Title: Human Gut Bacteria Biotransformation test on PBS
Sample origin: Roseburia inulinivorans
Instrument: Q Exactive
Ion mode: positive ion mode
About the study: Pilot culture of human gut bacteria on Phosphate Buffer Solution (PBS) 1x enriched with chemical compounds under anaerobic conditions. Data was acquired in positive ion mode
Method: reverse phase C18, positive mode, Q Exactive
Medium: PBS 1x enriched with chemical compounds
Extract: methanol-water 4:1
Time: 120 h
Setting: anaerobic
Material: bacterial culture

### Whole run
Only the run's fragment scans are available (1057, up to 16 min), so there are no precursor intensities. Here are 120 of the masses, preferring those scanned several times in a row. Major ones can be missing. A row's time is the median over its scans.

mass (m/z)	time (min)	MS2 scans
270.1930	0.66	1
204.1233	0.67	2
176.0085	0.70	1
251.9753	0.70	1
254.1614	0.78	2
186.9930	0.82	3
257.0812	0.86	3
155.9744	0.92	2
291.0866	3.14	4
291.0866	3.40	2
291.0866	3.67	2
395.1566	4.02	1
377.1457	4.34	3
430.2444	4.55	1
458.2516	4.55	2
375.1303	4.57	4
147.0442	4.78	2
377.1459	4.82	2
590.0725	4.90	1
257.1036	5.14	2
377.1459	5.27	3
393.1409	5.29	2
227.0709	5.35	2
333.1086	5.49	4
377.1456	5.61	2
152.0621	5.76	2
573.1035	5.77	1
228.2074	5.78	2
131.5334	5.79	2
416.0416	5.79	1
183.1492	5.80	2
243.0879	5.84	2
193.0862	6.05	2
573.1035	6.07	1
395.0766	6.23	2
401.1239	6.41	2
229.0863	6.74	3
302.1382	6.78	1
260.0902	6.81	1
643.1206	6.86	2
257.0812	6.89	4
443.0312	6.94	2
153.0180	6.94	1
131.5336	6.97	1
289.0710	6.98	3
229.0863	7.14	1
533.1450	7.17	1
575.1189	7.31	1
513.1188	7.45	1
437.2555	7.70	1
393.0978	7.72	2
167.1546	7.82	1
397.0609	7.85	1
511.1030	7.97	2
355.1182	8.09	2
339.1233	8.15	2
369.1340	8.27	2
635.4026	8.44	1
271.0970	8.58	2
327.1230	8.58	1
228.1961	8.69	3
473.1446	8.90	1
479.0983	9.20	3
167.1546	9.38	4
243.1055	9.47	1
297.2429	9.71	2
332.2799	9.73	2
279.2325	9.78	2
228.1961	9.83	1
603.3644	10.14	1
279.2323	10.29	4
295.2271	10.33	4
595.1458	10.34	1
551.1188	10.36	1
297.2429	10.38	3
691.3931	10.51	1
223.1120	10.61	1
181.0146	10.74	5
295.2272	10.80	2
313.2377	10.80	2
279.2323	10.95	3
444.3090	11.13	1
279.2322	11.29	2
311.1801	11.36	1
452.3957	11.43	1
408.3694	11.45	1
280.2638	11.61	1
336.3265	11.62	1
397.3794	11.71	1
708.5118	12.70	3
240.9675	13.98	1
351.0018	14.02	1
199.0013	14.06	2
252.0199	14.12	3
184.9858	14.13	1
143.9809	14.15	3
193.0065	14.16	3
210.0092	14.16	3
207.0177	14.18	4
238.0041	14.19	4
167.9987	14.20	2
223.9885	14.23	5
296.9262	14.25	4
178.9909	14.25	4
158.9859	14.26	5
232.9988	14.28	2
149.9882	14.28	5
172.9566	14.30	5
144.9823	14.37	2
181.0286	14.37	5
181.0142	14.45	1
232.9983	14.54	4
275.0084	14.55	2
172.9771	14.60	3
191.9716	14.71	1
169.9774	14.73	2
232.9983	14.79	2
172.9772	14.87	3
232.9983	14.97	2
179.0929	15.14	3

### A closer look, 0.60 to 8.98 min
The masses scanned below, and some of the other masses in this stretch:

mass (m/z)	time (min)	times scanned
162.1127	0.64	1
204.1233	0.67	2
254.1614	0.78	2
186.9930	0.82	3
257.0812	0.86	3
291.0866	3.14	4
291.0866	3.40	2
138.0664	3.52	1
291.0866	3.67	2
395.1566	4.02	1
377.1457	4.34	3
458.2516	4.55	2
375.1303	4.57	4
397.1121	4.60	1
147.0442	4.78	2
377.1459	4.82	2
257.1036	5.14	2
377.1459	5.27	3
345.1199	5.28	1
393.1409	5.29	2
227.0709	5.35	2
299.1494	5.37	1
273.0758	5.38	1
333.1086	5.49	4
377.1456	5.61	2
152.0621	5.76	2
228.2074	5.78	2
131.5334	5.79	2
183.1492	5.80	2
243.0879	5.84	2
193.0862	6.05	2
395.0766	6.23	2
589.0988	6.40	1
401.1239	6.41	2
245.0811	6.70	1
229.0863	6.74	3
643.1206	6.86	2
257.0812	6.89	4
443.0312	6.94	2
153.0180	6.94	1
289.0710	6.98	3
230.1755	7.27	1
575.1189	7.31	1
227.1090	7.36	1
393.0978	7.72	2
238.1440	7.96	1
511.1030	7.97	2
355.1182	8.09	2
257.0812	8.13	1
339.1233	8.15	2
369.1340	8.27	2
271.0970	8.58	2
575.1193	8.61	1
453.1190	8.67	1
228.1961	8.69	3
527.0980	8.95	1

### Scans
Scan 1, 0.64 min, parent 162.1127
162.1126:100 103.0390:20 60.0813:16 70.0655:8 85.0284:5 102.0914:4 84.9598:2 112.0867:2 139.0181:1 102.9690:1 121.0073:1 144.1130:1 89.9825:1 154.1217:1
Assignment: Composition C7H16NO3+; not identified further.
Peak formulas, by exact mass: m/z 60.0813 C3H10N+; m/z 70.0655 C4H8N+ (C3H8O3 lost); m/z 85.0284 C4H5O2+; m/z 102.0914 C5H12NO+ (C2H4O2 lost); m/z 103.0390 C4H7O3+ (C3H9N lost); m/z 162.1126 C7H16NO3+ (precursor)

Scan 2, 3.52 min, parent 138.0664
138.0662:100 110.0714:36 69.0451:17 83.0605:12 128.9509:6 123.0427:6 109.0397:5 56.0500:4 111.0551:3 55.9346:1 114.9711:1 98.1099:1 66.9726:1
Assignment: Composition C6H8N3O+; not identified further.
Peak formulas, by exact mass: m/z 56.0500 C3H6N+ (C3H2N2O lost); m/z 69.0451 C3H5N2+ (C3H3NO lost); m/z 83.0605 C4H7N2+ (C2HNO lost); m/z 109.0397 C5H5N2O+ (CH3N lost); m/z 110.0714 C5H8N3+ (CO lost); m/z 111.0551 C5H7N2O+ (HCN lost); m/z 123.0427 C5H5N3O+•; m/z 138.0662 C6H8N3O+ (precursor)

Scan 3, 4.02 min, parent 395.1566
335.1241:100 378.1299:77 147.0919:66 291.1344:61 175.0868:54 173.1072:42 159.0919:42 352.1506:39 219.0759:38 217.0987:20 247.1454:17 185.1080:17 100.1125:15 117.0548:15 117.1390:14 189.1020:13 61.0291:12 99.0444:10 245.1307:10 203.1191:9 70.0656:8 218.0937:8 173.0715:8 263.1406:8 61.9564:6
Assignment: Ion C17H23N4O7+, likely [M+H]+ of C17H22N4O7; structure open.
Peak formulas, by exact mass: m/z 61.0291 C2H5O2+; m/z 70.0656 C4H8N+; m/z 99.0444 C5H7O2+; m/z 100.1125 C6H14N+; m/z 117.0548 C5H9O3+; m/z 117.1390 C6H17N2+; m/z 147.0919 C9H11N2+; m/z 159.0919 C10H11N2+; m/z 173.0715 C10H9N2O+; m/z 173.1072 C11H13N2+; m/z 175.0868 C10H11N2O+; m/z 185.1080 C12H13N2+; m/z 189.1020 C11H13N2O+; m/z 219.0759 C11H11N2O3+; m/z 291.1344 C15H19N2O4+; m/z 335.1241 C16H19N2O6+ (CH4N2O lost); m/z 352.1506 C16H22N3O6+ (HNCO lost); m/z 378.1299 C17H20N3O7+ (NH3 lost)
Candidates for C17H22N4O7 [M+H]+, with the chance of each: Cc1cc2nc(C(=O)NC(N)=O)c(=O)n(CC(O)C(O)C(O)CO)c2cc1C (in silico) (11%); something else (89%)

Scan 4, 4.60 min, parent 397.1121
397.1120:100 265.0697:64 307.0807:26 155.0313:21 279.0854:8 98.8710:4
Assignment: Ion C17H18N4NaO6+, likely [M+Na]+ of C17H18N4O6; structure open. Class: Pteridines and derivatives.
Peak formulas, by exact mass: m/z 155.0313 C5H8NaO4+; m/z 265.0697 C12H10N4NaO2+; m/z 279.0854 C13H12N4NaO2+; m/z 307.0807 C14H12N4NaO3+ (C3H6O3 lost); m/z 397.1120 C17H18N4NaO6+ (precursor)
Candidates for C17H18N4O6 [M+Na]+, with the chance of each: Cc1cc2nc3c(=O)[nH]c(=O)nc-3n(CC(O)C(O)C(=O)CO)c2cc1C (23%); something else (77%)

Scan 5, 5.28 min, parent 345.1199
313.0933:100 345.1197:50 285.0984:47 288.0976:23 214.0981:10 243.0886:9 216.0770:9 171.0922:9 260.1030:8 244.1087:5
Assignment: Ion C16H17N4O5+, likely [M+H]+ of C16H16N4O5; structure open.
Peak formulas, by exact mass: m/z 171.0922 C11H11N2+; m/z 214.0981 C12H12N3O+; m/z 216.0770 C11H10N3O2+; m/z 243.0886 C12H11N4O2+; m/z 244.1087 C13H14N3O2+; m/z 260.1030 C13H14N3O3+ (C3H3NO2 lost); m/z 285.0984 C14H13N4O3+ (C2H4O2 lost); m/z 288.0976 C14H14N3O4+ (C2H3NO lost); m/z 313.0933 C15H13N4O4+ (CH4O lost); m/z 345.1197 C16H17N4O5+ (precursor)

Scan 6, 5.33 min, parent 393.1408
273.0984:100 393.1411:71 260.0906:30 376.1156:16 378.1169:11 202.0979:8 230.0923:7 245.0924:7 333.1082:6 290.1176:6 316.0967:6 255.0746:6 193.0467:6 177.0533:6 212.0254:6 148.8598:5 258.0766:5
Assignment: Ion C17H21N4O7+, likely [M+H]+ of C17H20N4O7; structure open.
Peak formulas, by exact mass: m/z 193.0467 C5H9N2O6+; m/z 202.0979 C11H12N3O+; m/z 230.0923 C12H12N3O2+; m/z 245.0924 C13H13N2O3+; m/z 258.0766 C14H12NO4+; m/z 260.0906 C12H12N4O3+•; m/z 273.0984 C13H13N4O3+; m/z 333.1082 C16H17N2O6+ (CH4N2O lost); m/z 378.1169 C16H18N4O7+•; m/z 393.1411 C17H21N4O7+ (precursor)
Candidates for C17H20N4O7 [M+H]+, with the chance of each: Cc1cc2nc3c(=O)[nH]c(=O)nc-3n(CC(O)C(O)C(O)CO)c2cc1CO (18%); COc1cc2c(cc1C)nc1c(=O)[nH]c(=O)nc-1n2CC(O)C(O)C(O)CO (14%); Cc1cc2n(CC(O)C(O)C(O)CO)c3[nH]c(=O)[nH]c(=O)c3nc-2c(=O)c1C (8%); Cc1cc2c(cc1C)N(CC(O)C(O)C(O)CO)C1=NC(=O)[NH+]([O-])C(=O)C1=N2 (5%); something else (55%)

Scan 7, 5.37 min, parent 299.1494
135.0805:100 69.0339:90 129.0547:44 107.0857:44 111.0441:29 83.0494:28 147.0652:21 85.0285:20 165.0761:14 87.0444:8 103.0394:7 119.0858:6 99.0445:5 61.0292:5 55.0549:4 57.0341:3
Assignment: Ion C15H23O6+, likely [M+H]+ of C15H22O6; structure open.
Peak formulas, by exact mass: m/z 61.0292 C2H5O2+; m/z 69.0339 C4H5O+; m/z 83.0494 C5H7O+; m/z 85.0285 C4H5O2+; m/z 87.0444 C4H7O2+; m/z 99.0445 C5H7O2+; m/z 103.0394 C4H7O3+; m/z 107.0857 C8H11+; m/z 111.0441 C6H7O2+; m/z 119.0858 C9H11+; m/z 129.0547 C6H9O3+; m/z 135.0805 C9H11O+; m/z 147.0652 C6H11O4+; m/z 165.0761 C6H13O5+
Candidates for C15H22O6 [M+H]+, with the chance of each: Cc1ccc(C2OCC(O)C(C(O)C(O)CO)O2)cc1C (14%); Cc1ccc(C2OC(CO)C(O)C(C(O)CO)O2)cc1C (11%); Cc1ccc(C2OCC(O)C(C(O)C(O)CO)O2)c(C)c1 (5%); something else (70%)

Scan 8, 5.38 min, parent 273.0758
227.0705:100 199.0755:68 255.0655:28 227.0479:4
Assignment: Ion C15H13O5+, likely [M+H]+ of C15H12O5; structure open.
Peak formulas, by exact mass: m/z 199.0755 C13H11O2+ (C2H2O3 lost); m/z 227.0705 C14H11O3+ (CH2O2 lost); m/z 255.0655 C15H11O4+ (H2O lost)
Candidates for C15H12O5 [M+H]+, with the chance of each: Garbanzol, O=C1c2ccc(O)cc2OC(c2ccc(O)cc2)C1O (48%); 2,7,4'-trihydroxyisoflavanone, O=C1c2ccc(O)cc2OC(O)C1c1ccc(O)cc1 (4%); something else (48%)

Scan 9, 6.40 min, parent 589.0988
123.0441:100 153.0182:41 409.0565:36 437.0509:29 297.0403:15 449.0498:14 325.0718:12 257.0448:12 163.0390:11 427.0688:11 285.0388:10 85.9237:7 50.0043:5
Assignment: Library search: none. Formula candidates: C30H21O13+, score 0.90. Under C30H21O13+: peaks explained: 449.0498 C23H13O10+, 437.0509 C22H13O10+, 409.0565 C21H13O9+, 325.0718 C18H13O6+, 297.0403 C16H9O6+, 285.0388 C15H9O6+, 257.0448 C14H9O5+, 163.0390 C9H7O3+, 153.0182 C7H5O4+, 123.0441 C7H7O2+.

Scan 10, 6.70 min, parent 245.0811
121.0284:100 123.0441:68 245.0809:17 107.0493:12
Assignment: Composition C14H13O4+; not identified further.
Peak formulas, by exact mass: m/z 107.0493 C7H7O+; m/z 121.0284 C7H5O2+; m/z 123.0441 C7H7O2+; m/z 245.0809 C14H13O4+ (precursor)

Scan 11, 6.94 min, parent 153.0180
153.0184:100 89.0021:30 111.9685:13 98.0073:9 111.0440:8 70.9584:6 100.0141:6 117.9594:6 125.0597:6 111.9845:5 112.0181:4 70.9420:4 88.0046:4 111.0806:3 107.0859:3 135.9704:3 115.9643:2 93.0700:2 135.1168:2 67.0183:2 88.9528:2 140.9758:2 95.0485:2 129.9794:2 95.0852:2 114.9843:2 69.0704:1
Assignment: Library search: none. No formula scored well. Losses from the precursor: CH2O2 + H2O to 89.0021.

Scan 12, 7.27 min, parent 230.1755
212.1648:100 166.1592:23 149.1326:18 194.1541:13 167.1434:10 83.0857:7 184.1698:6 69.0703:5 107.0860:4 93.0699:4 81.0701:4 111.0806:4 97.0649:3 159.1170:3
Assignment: Ion C12H24NO3+, likely [M+H]+ of C12H23NO3; structure open.
Peak formulas, by exact mass: m/z 69.0703 C5H9+; m/z 83.0857 C6H11+; m/z 93.0699 C7H9+; m/z 107.0860 C8H11+; m/z 149.1326 C11H17+; m/z 166.1592 C11H20N+ (CH2O2 + H2O lost); m/z 167.1434 C11H19O+ (CH5NO2 lost); m/z 184.1698 C11H22NO+ (CH2O2 lost); m/z 194.1541 C12H20NO+ (2 H2O lost); m/z 212.1648 C12H22NO2+ (H2O lost)
Candidates for C12H23NO3 [M+H]+, with the chance of each: 12-amino-12-oxododecanoic acid, NC(=O)CCCCCCCCCCC(=O)O (in silico) (21%); something else (79%)

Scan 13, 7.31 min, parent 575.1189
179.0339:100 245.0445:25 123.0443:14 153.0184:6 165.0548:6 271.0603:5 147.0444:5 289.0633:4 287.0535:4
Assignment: Composition C30H23O12+; not identified further.
Peak formulas, by exact mass: m/z 123.0443 C7H7O2+; m/z 147.0444 C9H7O2+; m/z 153.0184 C7H5O4+; m/z 165.0548 C9H9O3+; m/z 179.0339 C9H7O4+; m/z 245.0445 C13H9O5+; m/z 271.0603 C15H11O5+

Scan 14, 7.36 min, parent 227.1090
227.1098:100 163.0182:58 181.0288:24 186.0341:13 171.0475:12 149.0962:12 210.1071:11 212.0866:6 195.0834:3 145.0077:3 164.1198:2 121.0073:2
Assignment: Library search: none. No formula scored well. Losses from the precursor: C4H8 to 171.0475.

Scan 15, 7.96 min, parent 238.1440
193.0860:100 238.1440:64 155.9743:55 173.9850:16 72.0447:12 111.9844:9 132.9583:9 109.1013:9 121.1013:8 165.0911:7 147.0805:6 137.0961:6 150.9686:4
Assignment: Ion C13H20NO3+, likely [M+H]+ of C13H19NO3; structure open.
Peak formulas, by exact mass: m/z 72.0447 C3H6NO+; m/z 109.1013 C8H13+; m/z 121.1013 C9H13+; m/z 137.0961 C9H13O+; m/z 147.0805 C10H11O+ (C3H9NO2 lost); m/z 165.0911 C10H13O2+ (C3H7NO lost); m/z 193.0860 C11H13O3+ (C2H7N lost); m/z 238.1440 C13H20NO3+ (precursor)
Candidates for C13H19NO3 [M+H]+, with the chance of each: CC1=C(C(=O)N(C)C)C2(CCCCC2)OC1=O (19%); something else (81%)

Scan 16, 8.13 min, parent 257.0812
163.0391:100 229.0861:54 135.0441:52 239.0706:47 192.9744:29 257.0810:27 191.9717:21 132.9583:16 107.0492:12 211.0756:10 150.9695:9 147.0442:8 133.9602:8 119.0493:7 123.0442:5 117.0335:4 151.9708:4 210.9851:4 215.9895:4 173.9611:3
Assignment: Ion C15H13O4+, likely [M+H]+ of C15H12O4; structure open.
Peak formulas, by exact mass: m/z 107.0492 C7H7O+; m/z 117.0335 C8H5O+; m/z 119.0493 C8H7O+; m/z 123.0442 C7H7O2+; m/z 135.0441 C8H7O2+; m/z 147.0442 C9H7O2+; m/z 163.0391 C9H7O3+ (C6H6O lost); m/z 211.0756 C14H11O2+ (CH2O2 lost); m/z 229.0861 C14H13O3+ (CO lost); m/z 239.0706 C15H11O3+ (H2O lost); m/z 257.0810 C15H13O4+ (precursor)
Candidates for C15H12O4 [M+H]+, with the chance of each: 5-hydroxy-3-(4-hydroxyphenyl)-2,3-dihydrochromen-4-one, O=C1c2c(O)cccc2OCC1c1ccc(O)cc1 (7%); 2-Dehydro-O-desmethylangolensin, C=C(C(=O)c1ccc(O)cc1O)c1ccc(O)cc1 (5%); something else (88%)

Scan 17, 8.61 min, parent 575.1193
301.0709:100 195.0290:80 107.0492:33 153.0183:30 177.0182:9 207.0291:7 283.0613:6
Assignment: Tentative composition C30H23O12+.
Peak formulas, by exact mass: m/z 107.0492 C7H7O+; m/z 153.0183 C7H5O4+; m/z 177.0182 C9H5O4+; m/z 195.0290 C9H7O5+; m/z 207.0291 C10H7O5+; m/z 283.0613 C16H11O5+; m/z 301.0709 C16H13O6+

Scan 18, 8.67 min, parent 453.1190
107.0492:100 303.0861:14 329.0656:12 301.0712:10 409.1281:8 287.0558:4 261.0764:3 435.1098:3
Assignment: Composition C24H21O9+; not identified further.
Peak formulas, by exact mass: m/z 107.0492 C7H7O+; m/z 301.0712 C16H13O6+; m/z 303.0861 C16H15O6+; m/z 329.0656 C17H13O7+; m/z 409.1281 C23H21O7+ (CO2 lost)

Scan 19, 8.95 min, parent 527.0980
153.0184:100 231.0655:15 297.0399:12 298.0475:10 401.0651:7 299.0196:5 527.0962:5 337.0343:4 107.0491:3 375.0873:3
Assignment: Ion C29H19O10+, likely [M+H]+ of C29H18O10; structure open.
Peak formulas, by exact mass: m/z 153.0184 C7H5O4+; m/z 231.0655 C13H11O4+; m/z 297.0399 C16H9O6+; m/z 298.0475 C16H10O6+•; m/z 401.0651 C23H13O7+; m/z 527.0962 C29H19O10+ (precursor)

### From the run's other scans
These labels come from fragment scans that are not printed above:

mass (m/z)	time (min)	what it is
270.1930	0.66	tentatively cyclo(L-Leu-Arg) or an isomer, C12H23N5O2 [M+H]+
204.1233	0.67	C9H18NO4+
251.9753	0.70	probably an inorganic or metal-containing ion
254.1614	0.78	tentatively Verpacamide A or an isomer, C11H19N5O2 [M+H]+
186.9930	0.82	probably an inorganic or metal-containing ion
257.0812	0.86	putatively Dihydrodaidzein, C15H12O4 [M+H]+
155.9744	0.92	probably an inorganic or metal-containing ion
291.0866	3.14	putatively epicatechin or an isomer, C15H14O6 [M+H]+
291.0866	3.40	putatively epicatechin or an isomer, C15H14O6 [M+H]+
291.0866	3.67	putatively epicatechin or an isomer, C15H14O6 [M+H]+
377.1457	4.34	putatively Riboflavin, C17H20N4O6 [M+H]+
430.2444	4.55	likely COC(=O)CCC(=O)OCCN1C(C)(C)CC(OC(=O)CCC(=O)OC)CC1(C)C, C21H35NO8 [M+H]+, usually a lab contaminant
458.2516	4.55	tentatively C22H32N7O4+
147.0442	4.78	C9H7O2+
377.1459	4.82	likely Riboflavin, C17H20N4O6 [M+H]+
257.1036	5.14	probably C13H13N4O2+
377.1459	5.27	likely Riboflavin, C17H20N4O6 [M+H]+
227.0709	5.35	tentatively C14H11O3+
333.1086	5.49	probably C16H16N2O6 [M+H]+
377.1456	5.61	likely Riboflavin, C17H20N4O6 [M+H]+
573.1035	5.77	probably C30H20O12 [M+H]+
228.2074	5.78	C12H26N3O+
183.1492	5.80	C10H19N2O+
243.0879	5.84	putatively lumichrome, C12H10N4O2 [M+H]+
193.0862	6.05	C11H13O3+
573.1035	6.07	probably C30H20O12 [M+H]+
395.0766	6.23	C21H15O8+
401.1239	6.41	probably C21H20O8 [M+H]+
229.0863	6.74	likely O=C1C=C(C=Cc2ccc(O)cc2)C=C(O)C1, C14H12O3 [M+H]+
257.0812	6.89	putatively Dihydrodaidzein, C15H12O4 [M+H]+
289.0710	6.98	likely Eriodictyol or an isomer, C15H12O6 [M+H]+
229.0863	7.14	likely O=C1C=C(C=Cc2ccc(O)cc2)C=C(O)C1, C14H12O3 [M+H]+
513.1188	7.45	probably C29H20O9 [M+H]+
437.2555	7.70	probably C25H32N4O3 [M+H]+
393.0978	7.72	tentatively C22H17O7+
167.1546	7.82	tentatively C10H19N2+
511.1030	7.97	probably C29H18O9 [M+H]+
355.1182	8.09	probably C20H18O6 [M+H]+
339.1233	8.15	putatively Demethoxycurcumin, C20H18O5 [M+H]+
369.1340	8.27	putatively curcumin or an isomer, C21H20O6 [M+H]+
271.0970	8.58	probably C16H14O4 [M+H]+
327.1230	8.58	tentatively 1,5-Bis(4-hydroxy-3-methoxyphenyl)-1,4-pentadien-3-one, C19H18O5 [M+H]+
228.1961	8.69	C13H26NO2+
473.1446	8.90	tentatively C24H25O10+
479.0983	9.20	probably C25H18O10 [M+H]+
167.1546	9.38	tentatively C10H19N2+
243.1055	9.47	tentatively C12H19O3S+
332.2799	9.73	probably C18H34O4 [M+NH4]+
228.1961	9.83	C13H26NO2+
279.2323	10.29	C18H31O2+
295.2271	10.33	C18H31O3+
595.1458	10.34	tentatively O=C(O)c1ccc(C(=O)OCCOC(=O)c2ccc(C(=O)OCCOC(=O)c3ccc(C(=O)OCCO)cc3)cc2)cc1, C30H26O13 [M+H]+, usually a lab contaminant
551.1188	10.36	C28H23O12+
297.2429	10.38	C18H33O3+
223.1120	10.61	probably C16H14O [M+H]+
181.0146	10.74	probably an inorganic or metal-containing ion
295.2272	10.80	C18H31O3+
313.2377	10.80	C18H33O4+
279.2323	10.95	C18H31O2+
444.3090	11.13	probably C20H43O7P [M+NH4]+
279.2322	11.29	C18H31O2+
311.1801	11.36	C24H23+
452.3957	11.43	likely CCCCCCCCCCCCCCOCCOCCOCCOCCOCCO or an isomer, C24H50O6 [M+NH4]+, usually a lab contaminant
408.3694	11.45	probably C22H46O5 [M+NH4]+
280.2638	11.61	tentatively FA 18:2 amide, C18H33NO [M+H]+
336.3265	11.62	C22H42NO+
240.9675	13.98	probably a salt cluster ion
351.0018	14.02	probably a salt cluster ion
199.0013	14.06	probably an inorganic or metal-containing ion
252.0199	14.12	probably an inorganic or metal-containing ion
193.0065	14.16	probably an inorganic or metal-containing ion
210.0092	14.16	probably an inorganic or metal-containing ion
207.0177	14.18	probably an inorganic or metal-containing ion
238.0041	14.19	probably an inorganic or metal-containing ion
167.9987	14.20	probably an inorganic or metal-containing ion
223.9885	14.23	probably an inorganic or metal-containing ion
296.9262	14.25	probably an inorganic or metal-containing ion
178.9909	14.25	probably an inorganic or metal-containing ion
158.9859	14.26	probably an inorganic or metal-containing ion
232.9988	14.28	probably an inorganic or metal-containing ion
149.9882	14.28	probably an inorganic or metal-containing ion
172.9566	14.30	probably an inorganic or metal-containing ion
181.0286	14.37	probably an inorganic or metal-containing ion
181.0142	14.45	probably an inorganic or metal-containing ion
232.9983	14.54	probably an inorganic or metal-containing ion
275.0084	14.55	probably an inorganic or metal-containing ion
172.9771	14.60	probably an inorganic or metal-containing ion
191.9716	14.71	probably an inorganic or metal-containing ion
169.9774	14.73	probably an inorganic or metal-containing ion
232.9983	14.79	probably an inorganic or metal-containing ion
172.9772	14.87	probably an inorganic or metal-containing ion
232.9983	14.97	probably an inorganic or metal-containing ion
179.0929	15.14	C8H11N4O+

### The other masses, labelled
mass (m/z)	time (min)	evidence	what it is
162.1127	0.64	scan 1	C7H16NO3+
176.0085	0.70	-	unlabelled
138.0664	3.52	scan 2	C6H8N3O+
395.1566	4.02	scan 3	probably C17H22N4O7 [M+H]+
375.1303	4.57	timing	probably [M+H]+ of the molecule that gives 397.1121 (C17H18N4O6)
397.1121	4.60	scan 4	probably C17H18N4O6 [M+Na]+
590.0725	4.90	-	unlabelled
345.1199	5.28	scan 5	probably C16H16N4O5 [M+H]+
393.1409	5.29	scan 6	probably C17H20N4O7 [M+H]+
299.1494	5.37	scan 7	probably C15H22O6 [M+H]+
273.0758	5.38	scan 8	probably C15H12O5 [M+H]+
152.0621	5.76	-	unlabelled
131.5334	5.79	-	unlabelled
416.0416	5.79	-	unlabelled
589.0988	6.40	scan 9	unlabelled
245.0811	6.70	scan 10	C14H13O4+
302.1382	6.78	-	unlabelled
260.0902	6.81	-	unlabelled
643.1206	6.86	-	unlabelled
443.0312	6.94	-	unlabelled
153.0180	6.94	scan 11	unlabelled
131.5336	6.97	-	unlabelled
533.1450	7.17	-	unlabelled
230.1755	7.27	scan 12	probably C12H23NO3 [M+H]+
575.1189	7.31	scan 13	C30H23O12+
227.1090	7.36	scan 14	unlabelled
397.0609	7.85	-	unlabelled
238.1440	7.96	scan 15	probably C13H19NO3 [M+H]+
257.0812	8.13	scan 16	probably C15H12O4 [M+H]+
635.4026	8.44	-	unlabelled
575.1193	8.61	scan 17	tentatively C30H23O12+
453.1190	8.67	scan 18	C24H21O9+
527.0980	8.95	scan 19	probably C29H18O10 [M+H]+
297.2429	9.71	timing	probably [M+H-H2O]+ of the molecule that gives 332.2799 (C18H34O4)
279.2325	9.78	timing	probably [M+H-2H2O]+ of the molecule that gives 332.2799 (C18H34O4)
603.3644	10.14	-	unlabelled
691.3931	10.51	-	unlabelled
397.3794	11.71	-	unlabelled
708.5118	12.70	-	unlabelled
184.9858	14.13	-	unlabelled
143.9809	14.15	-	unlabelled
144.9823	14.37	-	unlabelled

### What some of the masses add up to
- At 4.60 min, 2 masses probably come from one molecule, C17H18N4O6: 397.1121 [M+Na]+ and 375.1303 [M+H]+.
- At 9.73 min, 3 masses probably come from one molecule, C18H34O4: 332.2799 [M+NH4]+, 297.2429 [M+H-H2O]+ and 279.2325 [M+H-2H2O]+.